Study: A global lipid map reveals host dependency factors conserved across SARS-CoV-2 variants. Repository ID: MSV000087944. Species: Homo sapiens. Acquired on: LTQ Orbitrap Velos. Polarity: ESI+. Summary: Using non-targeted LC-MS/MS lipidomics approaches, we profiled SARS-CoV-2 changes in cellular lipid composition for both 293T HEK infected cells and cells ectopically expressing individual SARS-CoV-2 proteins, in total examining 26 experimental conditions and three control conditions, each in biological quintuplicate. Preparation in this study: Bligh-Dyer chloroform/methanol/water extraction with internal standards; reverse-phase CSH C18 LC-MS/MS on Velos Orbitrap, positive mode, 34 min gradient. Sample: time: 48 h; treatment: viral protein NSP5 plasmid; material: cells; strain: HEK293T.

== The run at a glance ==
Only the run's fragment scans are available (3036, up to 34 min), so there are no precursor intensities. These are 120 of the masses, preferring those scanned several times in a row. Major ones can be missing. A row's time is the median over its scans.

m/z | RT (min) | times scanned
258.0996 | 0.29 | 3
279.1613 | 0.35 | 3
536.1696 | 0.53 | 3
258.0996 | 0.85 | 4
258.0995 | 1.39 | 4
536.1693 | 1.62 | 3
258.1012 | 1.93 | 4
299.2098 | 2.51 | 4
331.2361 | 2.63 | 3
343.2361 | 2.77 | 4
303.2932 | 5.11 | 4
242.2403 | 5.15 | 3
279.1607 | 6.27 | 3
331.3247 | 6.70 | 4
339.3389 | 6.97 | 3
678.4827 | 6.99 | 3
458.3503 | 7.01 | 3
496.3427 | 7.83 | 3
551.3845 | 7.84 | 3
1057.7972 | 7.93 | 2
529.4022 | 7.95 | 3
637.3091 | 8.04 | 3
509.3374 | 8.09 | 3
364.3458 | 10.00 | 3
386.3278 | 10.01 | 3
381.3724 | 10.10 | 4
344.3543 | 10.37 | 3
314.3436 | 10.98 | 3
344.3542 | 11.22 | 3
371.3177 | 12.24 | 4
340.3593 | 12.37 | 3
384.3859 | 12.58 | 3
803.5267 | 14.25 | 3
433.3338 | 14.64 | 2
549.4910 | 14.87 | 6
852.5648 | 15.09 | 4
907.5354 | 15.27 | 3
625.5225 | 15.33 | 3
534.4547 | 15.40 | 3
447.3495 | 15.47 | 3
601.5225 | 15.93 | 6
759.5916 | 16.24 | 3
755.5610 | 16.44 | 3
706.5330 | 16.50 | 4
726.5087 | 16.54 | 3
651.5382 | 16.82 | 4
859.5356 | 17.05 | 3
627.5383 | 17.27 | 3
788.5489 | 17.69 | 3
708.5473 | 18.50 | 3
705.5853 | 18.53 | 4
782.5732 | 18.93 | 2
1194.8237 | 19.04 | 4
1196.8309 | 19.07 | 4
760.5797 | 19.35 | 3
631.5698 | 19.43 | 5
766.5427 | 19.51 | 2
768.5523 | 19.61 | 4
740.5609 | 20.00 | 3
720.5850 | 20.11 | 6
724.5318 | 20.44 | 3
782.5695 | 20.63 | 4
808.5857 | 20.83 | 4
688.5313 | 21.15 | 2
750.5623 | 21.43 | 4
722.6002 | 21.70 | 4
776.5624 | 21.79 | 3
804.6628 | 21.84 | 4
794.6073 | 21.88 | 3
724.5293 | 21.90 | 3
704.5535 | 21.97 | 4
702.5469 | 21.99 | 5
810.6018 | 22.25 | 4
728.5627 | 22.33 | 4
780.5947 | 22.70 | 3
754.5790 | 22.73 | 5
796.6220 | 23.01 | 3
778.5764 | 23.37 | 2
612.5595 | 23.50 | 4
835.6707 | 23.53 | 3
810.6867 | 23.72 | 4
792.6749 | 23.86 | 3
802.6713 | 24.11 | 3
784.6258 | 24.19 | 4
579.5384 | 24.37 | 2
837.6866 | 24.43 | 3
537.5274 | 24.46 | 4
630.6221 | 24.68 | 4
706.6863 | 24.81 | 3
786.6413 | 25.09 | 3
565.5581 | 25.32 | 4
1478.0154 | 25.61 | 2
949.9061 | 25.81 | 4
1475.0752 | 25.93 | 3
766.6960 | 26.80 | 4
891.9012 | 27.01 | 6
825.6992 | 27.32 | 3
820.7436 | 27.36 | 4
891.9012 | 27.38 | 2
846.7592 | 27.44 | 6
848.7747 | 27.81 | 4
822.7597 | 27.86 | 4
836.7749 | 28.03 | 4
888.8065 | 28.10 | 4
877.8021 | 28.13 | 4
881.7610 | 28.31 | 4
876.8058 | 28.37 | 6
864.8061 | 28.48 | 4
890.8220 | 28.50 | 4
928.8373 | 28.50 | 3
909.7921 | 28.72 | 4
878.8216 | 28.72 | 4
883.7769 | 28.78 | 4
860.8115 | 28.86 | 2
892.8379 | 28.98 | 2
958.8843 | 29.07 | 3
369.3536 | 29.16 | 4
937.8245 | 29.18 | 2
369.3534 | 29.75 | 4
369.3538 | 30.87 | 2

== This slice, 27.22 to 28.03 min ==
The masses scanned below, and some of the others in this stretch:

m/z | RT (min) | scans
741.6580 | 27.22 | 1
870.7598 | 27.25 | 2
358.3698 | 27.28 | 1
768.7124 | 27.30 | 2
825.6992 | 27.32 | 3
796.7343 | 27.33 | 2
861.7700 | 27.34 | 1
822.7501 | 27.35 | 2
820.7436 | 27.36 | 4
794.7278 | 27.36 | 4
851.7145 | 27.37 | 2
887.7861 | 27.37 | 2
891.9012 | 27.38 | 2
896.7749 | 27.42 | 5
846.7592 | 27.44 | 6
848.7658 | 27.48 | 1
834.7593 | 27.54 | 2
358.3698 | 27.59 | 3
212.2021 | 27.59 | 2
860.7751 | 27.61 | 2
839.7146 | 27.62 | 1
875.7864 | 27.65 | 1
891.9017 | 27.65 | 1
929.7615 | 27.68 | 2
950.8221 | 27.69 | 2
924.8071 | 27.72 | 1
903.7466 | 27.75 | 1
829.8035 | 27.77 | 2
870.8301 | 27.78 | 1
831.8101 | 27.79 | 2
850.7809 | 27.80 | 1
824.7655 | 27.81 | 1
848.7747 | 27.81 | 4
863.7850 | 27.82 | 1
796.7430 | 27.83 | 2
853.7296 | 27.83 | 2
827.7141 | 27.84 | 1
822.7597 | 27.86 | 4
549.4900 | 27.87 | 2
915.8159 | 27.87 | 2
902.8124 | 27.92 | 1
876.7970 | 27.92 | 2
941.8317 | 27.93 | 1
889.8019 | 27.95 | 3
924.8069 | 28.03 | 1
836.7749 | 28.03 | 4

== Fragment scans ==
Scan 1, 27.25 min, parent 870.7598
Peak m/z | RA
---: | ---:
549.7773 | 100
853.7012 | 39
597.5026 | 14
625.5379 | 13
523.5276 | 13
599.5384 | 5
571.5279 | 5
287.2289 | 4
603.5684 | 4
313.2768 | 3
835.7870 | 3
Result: Ion formula probably C55H100NO6+. Some main peaks are unassigned, so the spectrum may be mixed.

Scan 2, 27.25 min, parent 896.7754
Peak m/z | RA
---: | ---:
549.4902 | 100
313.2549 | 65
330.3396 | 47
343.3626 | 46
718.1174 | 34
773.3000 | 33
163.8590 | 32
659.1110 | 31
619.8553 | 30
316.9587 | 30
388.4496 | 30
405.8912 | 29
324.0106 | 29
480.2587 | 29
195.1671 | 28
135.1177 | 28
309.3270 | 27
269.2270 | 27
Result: Ion formula C57H102NO6+; adduct and structure open.

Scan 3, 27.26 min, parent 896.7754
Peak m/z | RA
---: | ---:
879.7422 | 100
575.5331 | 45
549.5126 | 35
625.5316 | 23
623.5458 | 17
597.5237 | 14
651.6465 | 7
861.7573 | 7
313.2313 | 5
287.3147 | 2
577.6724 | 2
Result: Ion formula C57H102NO6+; adduct and structure open.

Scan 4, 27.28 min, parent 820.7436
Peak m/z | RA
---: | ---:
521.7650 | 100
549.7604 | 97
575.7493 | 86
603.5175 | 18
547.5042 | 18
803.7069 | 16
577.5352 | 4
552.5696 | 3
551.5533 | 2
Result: Ion formula C51H98NO6+; adduct and structure open. This scan alone may not settle the call. Some main peaks are unassigned, so the spectrum may be mixed.

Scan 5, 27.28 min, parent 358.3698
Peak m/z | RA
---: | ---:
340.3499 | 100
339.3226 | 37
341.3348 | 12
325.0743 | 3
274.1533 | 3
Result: Ion formula probably C22H48NO2+. Some main peaks are unassigned, so the spectrum may be mixed.

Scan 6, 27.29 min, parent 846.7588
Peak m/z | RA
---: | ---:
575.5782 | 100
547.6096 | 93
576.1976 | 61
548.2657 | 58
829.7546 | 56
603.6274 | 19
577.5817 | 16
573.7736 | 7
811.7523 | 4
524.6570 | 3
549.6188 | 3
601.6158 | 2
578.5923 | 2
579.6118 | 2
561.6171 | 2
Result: Ion formula probably C53H100NO6+. (p = 0.81).
Peaks:
- 575.5782: C39H75O2+
- 829.7546: C53H99NO5+•

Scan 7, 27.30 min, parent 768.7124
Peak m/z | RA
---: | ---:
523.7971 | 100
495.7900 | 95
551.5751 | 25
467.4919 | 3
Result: Ion formula probably C47H94NO6+. This scan alone may not settle the call. Some main peaks are unassigned, so the spectrum may be mixed.

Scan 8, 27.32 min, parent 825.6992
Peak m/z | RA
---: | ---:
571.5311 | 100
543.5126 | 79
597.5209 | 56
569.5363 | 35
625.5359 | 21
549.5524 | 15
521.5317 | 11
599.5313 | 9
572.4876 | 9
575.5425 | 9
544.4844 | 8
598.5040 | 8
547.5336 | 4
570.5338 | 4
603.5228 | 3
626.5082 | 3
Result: Ion formula C51H94NaO6+; adduct and structure open. This scan alone may not settle the call.

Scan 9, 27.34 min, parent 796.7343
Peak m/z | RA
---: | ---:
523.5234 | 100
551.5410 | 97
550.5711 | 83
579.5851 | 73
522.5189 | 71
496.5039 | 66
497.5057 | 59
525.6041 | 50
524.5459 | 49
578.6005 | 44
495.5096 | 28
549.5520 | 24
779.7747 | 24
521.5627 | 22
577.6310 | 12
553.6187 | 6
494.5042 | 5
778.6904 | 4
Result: Ion formula probably C49H96NO6+. The selected precursor is its M+2 isotope peak.

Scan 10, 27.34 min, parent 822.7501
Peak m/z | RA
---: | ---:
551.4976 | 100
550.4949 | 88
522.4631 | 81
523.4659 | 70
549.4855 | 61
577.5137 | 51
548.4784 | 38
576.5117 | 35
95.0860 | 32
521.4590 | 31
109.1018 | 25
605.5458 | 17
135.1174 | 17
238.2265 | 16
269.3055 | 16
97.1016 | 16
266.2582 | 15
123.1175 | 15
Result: Ion formula C51H98NO6+; adduct and structure open. The selected precursor is its M+2 isotope peak.

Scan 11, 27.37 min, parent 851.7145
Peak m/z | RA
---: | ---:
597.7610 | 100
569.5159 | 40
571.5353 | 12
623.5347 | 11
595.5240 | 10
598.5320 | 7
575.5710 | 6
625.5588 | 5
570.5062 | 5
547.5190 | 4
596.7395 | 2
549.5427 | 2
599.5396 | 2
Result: Ion formula C53H96NaO6+; adduct and structure open. This scan alone may not settle the call.

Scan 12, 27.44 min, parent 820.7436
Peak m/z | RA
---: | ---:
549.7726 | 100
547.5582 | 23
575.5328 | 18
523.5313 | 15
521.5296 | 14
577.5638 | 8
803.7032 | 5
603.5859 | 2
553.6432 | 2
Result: Ion formula probably C51H98NO6+. This scan alone may not settle the call. Some main peaks are unassigned, so the spectrum may be mixed.

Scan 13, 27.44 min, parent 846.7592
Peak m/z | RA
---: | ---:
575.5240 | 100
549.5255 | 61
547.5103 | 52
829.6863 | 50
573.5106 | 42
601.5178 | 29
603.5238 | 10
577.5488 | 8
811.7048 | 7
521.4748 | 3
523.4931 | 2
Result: Ion formula probably C53H100NO6+.

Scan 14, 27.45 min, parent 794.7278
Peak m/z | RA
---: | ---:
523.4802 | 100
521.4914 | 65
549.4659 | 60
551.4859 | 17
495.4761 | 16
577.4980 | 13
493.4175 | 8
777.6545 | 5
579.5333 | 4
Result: Ion formula probably C49H96NO6+.

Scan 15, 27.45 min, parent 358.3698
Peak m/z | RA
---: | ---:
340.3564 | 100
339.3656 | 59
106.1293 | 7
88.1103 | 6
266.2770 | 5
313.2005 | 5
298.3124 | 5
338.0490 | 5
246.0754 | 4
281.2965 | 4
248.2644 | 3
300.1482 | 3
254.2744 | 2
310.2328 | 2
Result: Ion formula probably C22H48NO2+.

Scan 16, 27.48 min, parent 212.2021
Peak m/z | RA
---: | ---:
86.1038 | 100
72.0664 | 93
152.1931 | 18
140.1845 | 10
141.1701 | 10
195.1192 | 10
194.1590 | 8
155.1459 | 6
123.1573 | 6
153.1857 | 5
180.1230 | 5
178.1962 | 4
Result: Ion formula probably C13H26NO+. Some main peaks are unassigned, so the spectrum may be mixed.

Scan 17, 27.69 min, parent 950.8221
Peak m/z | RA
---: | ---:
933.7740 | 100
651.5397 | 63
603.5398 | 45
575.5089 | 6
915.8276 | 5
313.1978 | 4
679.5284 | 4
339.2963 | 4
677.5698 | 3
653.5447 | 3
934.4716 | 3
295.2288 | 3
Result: [M+NH4]+ of TG 58:7, C61H104O6 (rule-based lipid annotation). Only the total of carbons and double bonds is known.
Peaks:
- 313.1978: C24H25+
- 603.5398: C39H71O4+
- 651.5397: C43H71O4+

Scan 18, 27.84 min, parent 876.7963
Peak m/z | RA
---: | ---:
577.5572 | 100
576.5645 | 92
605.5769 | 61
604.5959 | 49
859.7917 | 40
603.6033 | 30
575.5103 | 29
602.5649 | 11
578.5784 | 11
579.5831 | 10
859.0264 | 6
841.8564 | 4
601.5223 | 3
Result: Ion formula C55H104NO6+; adduct and structure open. The selected precursor is its M+2 isotope peak.

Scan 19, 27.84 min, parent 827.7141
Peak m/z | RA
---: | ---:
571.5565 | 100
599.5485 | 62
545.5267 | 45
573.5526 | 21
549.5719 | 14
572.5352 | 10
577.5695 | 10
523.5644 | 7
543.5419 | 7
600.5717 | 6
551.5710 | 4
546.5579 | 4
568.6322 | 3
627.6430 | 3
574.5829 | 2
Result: Ion formula C51H96NaO6+; adduct and structure open. This scan alone may not settle the call. Some main peaks are unassigned, so the spectrum may be mixed.

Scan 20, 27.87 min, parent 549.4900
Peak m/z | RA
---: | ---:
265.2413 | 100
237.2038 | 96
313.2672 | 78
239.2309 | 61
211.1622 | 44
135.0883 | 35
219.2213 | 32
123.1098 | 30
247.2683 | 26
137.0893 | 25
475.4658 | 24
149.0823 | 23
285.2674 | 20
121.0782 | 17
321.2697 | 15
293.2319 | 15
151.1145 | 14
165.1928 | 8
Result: Ion formula C35H65O4+; adduct and structure open. This scan alone may not settle the call. Some main peaks are unassigned, so the spectrum may be mixed.

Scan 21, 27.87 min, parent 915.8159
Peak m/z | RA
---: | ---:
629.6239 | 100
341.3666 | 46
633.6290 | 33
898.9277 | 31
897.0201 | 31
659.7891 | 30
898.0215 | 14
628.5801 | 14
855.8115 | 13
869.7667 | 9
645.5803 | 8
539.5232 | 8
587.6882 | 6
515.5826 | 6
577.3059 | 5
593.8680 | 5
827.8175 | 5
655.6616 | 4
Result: Ion formula probably C57H107N2O6+. Another ion of the same compound would help confirm this. (p = 0.72).
Peaks:
- 539.5232: C38H67O+
- 629.6239: C38H81N2O4+
- 645.5803: C37H77N2O6+
- 855.8115: C56H105NO4+•
- 869.7667: C56H101O6+ loss of CH6N2

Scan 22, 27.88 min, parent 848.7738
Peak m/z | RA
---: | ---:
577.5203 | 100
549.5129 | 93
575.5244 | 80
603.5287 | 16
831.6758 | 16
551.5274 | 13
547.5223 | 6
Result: Ion formula probably C53H102NO6+.

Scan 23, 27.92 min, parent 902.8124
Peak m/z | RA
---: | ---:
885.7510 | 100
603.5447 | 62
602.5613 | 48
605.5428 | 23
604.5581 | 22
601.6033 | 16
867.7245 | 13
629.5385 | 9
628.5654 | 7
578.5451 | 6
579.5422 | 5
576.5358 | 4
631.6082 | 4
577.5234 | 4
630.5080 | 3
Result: Ion formula C57H106NO6+; adduct and structure open. The selected precursor is its M+2 isotope peak.

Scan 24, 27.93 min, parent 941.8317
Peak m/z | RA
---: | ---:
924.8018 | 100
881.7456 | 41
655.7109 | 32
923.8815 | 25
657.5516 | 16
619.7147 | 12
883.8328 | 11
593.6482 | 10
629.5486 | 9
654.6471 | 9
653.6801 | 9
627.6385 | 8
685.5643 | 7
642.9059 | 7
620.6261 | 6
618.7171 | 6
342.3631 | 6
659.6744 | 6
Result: Ion formula probably C59H109N2O6+. Another ion of the same compound would help confirm this.

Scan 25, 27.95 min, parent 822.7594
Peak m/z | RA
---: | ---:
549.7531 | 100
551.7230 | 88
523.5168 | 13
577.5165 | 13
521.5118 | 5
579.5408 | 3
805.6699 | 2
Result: Ion formula probably C51H100NO6+.

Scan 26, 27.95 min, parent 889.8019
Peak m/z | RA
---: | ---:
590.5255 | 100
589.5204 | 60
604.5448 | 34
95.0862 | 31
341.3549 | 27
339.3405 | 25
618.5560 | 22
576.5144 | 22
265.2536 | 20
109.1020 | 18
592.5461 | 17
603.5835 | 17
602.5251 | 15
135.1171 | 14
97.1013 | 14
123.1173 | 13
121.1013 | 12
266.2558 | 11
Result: Ion formula probably C55H105N2O6+. Another ion of the same compound would help confirm this. (p = 0.77).
Peaks:
- 95.0862: C7H11+
- 97.1013: C7H13+
- 109.1020: C8H13+
- 121.1013: C9H13+
- 123.1173: C9H15+
- 135.1171: C10H15+
- 265.2536: C18H33O+
- 341.3549: C21H45N2O+
- 576.5144: C37H68O4+•
- 589.5204: C33H69N2O6+
- 604.5448: C39H72O4+•

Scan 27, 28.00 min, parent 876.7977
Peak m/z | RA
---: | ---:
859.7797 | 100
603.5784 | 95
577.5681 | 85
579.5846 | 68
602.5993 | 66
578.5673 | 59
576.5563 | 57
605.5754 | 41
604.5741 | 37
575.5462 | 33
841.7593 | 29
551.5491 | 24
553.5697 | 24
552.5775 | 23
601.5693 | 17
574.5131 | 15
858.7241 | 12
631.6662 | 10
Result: Ion formula probably C55H104NO6+. The selected precursor is its M+2 isotope peak.

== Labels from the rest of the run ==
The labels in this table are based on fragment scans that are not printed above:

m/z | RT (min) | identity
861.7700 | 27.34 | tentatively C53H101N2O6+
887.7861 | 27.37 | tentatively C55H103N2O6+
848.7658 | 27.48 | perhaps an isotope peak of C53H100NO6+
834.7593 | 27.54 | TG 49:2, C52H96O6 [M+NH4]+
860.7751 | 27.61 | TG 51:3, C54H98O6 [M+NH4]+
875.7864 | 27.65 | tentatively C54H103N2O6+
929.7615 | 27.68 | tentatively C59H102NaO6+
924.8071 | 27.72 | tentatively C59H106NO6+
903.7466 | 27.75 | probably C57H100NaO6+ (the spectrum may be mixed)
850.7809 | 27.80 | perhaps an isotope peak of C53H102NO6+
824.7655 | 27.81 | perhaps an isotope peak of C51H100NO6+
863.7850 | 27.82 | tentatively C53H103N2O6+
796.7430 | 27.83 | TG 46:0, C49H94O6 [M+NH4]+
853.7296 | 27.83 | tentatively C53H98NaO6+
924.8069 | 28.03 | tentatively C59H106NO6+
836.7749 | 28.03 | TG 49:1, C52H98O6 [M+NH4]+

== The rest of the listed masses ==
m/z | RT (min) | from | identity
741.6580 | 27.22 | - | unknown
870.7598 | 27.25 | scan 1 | tentatively C55H100NO6+ (the spectrum may be mixed)
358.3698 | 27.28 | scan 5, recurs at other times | tentatively C22H48NO2+ (the spectrum may be mixed) (perhaps background, or a peak's tail)
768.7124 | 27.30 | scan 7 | tentatively C47H94NO6+ (the spectrum may be mixed)
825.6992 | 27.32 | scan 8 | probably C51H94NaO6+
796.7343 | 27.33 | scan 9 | perhaps an isotope peak of C49H96NO6+
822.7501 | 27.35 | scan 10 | perhaps an isotope peak of C51H98NO6+
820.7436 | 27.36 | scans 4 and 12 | probably C51H98NO6+ (the spectrum may be mixed)
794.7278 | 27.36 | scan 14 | tentatively C49H96NO6+
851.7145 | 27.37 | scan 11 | probably C53H96NaO6+
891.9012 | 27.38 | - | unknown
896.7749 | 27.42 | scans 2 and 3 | probably C57H102NO6+
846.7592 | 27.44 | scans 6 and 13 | tentatively C53H100NO6+
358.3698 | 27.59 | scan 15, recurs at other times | tentatively C22H48NO2+ (perhaps background, or a peak's tail)
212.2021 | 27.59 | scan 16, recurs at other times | tentatively C13H26NO+ (the spectrum may be mixed) (perhaps background, or a peak's tail)
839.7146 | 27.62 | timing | probably [M+Na]+ of the molecule that gives 834.7593 (TG 49:2)
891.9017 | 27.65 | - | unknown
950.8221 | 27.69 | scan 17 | TG 58:7, C61H104O6 [M+NH4]+
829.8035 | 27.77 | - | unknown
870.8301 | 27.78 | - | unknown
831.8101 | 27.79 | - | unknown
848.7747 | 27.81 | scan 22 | tentatively C53H102NO6+
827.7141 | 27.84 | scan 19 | probably C51H96NaO6+ (the spectrum may be mixed)
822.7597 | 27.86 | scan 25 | tentatively C51H100NO6+
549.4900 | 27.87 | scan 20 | probably C35H65O4+ (the spectrum may be mixed)
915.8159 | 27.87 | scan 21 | tentatively C57H107N2O6+
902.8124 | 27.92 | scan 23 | perhaps an isotope peak of C57H106NO6+
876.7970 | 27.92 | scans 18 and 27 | perhaps an isotope peak of C55H104NO6+
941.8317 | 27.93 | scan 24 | tentatively C59H109N2O6+
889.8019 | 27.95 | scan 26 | tentatively C55H105N2O6+

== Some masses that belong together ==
- At 27.54 min, 2 masses probably come from one molecule, TG 49:2 (C52H96O6): 834.7593 [M+NH4]+ and 839.7146 [M+Na]+.